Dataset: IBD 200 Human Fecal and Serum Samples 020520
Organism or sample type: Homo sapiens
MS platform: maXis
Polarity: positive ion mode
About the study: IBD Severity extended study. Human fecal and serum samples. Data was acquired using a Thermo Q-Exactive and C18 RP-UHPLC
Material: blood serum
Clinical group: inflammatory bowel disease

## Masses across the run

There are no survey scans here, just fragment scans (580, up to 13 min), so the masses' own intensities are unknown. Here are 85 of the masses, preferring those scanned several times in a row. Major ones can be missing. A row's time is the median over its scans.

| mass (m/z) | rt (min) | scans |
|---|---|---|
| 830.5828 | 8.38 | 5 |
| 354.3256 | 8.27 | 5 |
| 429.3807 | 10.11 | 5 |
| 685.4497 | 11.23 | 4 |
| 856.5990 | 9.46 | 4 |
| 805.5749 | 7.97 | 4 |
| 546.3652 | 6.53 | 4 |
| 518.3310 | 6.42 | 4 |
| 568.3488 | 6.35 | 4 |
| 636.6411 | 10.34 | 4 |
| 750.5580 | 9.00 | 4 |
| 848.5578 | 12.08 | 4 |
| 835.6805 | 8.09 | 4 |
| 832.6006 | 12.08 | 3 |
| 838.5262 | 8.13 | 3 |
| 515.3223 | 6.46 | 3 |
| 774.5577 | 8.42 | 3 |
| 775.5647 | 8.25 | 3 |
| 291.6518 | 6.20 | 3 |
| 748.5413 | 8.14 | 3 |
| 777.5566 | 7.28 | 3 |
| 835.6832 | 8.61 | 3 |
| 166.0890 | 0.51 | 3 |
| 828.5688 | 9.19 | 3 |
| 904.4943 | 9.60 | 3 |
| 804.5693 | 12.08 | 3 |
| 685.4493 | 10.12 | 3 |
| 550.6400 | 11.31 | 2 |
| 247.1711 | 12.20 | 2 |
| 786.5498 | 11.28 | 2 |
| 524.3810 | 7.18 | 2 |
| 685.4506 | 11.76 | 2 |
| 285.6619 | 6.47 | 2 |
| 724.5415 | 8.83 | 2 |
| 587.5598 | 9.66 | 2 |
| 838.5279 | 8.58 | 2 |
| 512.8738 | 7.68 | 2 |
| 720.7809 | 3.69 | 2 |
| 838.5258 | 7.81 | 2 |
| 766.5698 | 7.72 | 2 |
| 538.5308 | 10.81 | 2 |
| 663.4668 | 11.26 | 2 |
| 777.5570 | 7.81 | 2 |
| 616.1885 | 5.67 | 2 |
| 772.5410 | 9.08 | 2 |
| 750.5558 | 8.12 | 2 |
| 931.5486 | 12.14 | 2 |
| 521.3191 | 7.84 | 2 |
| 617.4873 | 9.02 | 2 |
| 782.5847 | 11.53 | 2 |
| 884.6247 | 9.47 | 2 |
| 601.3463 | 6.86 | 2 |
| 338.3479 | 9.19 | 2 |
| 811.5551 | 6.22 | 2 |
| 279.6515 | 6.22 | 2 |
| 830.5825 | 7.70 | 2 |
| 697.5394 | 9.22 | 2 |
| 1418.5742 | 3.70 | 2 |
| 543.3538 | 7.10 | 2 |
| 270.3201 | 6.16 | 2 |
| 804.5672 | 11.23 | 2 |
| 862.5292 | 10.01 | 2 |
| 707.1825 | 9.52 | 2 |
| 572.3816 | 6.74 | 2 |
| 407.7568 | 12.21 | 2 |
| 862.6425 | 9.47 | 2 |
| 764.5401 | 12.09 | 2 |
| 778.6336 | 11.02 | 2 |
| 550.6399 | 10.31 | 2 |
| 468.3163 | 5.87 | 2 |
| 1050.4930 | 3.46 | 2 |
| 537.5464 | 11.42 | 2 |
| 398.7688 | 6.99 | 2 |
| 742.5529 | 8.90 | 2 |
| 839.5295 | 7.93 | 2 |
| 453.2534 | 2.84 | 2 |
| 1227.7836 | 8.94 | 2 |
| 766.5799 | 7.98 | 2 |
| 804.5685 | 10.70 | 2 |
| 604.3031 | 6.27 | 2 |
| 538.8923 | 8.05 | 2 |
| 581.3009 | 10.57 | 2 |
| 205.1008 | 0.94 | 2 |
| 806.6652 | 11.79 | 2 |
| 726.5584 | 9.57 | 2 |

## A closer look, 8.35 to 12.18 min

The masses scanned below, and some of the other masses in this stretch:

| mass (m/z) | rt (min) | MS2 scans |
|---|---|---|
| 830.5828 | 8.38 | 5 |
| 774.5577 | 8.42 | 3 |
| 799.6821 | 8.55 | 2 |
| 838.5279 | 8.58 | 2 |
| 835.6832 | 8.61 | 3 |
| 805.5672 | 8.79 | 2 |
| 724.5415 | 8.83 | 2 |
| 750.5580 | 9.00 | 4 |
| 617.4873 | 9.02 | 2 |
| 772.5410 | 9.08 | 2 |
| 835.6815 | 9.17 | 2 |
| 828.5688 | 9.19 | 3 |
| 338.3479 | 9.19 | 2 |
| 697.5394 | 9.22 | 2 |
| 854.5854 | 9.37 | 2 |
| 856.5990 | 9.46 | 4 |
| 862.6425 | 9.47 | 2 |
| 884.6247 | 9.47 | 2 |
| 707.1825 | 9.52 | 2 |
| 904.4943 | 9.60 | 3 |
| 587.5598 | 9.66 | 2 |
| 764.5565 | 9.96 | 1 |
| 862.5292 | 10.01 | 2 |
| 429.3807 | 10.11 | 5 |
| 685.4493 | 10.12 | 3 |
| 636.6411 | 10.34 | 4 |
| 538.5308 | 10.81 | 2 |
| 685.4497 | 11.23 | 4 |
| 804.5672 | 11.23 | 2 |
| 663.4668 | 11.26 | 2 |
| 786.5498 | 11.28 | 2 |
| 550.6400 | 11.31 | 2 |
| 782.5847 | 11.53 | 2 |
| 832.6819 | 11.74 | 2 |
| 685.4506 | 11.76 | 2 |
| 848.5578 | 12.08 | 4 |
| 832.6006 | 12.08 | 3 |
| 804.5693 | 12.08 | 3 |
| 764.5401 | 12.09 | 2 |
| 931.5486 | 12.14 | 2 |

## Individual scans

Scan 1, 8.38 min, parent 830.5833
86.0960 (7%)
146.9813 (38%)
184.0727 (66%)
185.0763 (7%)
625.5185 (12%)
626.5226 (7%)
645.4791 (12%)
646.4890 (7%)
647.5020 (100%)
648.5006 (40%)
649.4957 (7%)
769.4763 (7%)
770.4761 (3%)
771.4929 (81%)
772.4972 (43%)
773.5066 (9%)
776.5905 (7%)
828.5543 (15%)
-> Ion formula probably C45H85NO10P+.
Assigned peaks:
- 86.0960: C5H12N+
- 625.5185: C34H74O7P+
- 626.5226: C37H73NO4P+

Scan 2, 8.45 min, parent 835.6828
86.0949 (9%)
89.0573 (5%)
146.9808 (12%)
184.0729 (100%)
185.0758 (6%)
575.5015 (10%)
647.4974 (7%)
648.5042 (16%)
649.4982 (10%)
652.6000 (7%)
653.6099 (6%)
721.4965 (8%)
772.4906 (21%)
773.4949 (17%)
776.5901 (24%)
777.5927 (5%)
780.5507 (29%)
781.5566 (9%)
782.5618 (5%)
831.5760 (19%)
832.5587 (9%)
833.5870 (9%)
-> Ion formula probably C46H94N2O8P+. What was isolated is the M+2 isotope of that ion.

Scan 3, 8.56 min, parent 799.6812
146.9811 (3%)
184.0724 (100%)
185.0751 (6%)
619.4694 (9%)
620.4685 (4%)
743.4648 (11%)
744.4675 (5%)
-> [M+H]+ of SM 41:2;O2, C46H91N2O6P. Confidence 0.98.

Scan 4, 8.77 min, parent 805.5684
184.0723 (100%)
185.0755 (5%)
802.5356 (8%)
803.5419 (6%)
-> Composition C42H82N2O10P+; not identified further. Confidence 0.94.

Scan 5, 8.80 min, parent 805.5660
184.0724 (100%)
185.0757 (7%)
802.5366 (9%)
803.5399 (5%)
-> Composition C42H82N2O10P+; not identified further. Confidence 0.94.

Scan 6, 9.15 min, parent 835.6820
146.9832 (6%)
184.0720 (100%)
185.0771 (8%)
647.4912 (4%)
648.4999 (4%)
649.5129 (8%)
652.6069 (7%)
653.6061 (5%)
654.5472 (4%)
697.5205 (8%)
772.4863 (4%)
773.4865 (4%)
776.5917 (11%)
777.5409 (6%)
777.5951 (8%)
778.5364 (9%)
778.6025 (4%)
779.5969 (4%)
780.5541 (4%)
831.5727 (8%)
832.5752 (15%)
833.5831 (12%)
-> Ion formula probably C46H94N2O8P+. What was isolated is the M+2 isotope of that ion. Confidence 0.51.

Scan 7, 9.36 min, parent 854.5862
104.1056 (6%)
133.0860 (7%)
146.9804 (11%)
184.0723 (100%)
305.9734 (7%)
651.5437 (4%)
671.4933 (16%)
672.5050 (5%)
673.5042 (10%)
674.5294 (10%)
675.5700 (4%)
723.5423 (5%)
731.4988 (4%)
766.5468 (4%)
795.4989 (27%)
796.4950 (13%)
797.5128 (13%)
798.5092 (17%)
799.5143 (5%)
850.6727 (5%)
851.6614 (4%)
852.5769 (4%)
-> Ion formula probably C45H86NNaO10P+. This ion alone may not settle the call. Confidence 0.63.
Assigned peaks:
- 104.1056: C5H14NO+
- 146.9804: C2H5NaO4P+

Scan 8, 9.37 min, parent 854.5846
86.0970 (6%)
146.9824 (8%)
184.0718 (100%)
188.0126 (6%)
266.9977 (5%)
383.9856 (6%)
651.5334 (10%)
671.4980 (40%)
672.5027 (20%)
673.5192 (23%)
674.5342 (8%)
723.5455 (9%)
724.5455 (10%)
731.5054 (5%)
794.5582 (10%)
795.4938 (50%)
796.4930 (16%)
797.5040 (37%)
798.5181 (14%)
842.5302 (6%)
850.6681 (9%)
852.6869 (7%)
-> Ion formula probably C45H86NNaO10P+. This ion alone may not settle the call. Confidence 0.63.
Assigned peaks:
- 86.0970: C5H12N+
- 794.5582: C43H82NNaO8P+ (loss of C2H4O2)
- 798.5181: C41H78NNaO10P+ (loss of C4H8)

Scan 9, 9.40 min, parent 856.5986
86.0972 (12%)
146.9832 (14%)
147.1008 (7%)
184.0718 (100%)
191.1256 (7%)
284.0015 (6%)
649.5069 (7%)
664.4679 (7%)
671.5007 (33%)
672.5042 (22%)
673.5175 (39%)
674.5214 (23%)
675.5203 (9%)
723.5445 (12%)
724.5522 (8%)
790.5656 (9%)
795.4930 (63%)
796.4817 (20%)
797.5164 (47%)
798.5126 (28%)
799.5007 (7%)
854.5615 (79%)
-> Ion formula probably C47H89KNNaO6P+. This ion alone may not settle the call. Confidence 0.74.
Assigned peaks:
- 86.0972: C5H12N+
- 147.1008: C7H15O3+
- 797.5164: C44H80KNaO6P+ (loss of C3H9N)
- 798.5126: C43H79KNNaO6P+ (loss of C4H10)

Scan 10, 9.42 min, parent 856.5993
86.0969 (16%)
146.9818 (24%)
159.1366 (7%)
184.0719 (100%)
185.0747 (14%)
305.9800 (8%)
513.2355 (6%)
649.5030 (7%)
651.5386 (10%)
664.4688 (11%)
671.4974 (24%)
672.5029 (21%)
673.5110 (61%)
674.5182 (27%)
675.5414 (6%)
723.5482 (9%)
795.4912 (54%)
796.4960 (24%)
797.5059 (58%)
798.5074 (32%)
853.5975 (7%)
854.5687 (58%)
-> Ion formula probably C47H89KNNaO6P+. This ion alone may not settle the call.

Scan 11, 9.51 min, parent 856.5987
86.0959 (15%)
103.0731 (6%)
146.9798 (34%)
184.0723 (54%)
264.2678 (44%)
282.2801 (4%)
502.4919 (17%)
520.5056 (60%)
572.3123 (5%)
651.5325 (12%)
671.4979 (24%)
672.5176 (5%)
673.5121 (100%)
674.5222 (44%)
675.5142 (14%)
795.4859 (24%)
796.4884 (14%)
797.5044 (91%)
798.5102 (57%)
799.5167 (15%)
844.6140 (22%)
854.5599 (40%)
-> Ion formula probably C47H89KNNaO6P+. This ion alone may not settle the call.

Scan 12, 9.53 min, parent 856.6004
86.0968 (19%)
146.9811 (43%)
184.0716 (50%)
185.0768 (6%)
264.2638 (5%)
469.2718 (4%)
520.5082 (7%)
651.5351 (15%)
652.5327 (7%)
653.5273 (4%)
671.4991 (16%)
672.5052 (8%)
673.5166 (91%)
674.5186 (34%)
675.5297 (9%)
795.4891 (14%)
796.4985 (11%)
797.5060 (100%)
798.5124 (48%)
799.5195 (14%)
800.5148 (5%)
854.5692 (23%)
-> Ion formula probably C47H89KNNaO6P+. This ion alone may not settle the call.

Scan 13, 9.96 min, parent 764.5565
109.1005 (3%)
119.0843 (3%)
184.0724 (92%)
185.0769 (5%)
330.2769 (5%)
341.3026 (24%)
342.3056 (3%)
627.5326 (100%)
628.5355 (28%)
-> Ion formula probably C42H80NNaO7P+. This ion alone may not settle the call. Confidence 0.59.
Assigned peaks:
- 341.3026: C21H41O3+

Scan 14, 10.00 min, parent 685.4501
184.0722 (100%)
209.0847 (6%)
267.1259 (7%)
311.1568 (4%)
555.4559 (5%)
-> A weak lead: PC 28:5, C36H62NO8P, [M+NH4]+. A better scan would help confirm this. Confidence 0.54.

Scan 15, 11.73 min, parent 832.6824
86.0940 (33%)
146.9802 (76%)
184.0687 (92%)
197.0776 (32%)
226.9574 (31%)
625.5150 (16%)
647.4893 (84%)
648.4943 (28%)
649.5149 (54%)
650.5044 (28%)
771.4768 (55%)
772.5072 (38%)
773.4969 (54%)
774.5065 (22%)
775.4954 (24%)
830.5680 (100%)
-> Ion formula probably C47H95NO8P+.

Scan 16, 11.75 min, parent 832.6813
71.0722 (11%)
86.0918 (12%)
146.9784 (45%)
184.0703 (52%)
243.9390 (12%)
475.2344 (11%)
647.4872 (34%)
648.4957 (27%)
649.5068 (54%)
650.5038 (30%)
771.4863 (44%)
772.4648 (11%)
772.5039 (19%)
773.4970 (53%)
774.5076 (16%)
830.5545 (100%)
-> Ion formula probably C47H95NO8P+.

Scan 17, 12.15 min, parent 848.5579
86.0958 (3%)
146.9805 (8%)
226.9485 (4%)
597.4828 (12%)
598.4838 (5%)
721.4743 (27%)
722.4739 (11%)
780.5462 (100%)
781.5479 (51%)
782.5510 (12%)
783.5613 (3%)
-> Ion formula probably C46H84KNO8P+. This ion alone may not settle the call.

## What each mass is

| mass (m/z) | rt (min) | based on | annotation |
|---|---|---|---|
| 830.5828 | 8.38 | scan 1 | tentatively C45H85NO10P+ |
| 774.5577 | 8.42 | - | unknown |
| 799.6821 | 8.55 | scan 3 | SM 41:2;O2, C46H91N2O6P [M+H]+ |
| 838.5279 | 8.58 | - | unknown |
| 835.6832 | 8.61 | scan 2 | perhaps an isotope peak of C46H94N2O8P+ |
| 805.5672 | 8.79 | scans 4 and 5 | C42H82N2O10P+ |
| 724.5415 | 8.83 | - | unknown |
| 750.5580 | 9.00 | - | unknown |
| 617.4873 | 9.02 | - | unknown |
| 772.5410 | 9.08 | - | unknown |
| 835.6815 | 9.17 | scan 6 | perhaps an isotope peak of C46H94N2O8P+ |
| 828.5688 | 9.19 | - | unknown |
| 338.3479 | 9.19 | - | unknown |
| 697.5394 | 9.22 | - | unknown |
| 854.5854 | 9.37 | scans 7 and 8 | tentatively C45H86NNaO10P+ |
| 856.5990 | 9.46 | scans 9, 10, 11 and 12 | tentatively C47H89KNNaO6P+ |
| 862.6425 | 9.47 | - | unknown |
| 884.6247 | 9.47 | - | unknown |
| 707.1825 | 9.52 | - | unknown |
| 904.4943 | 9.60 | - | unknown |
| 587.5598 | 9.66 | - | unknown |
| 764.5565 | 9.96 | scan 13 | tentatively C42H80NNaO7P+ |
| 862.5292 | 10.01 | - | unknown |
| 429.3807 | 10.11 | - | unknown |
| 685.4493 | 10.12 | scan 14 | tentatively PC 28:5, C36H62NO8P [M+NH4]+ |
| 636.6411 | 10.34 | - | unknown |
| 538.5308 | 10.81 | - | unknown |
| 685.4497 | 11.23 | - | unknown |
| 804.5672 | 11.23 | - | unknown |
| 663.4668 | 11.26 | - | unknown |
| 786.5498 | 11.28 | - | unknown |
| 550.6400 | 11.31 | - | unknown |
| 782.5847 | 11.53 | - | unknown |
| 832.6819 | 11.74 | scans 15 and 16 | tentatively C47H95NO8P+ |
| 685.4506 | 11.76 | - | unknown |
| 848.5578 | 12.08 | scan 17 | tentatively C46H84KNO8P+ |
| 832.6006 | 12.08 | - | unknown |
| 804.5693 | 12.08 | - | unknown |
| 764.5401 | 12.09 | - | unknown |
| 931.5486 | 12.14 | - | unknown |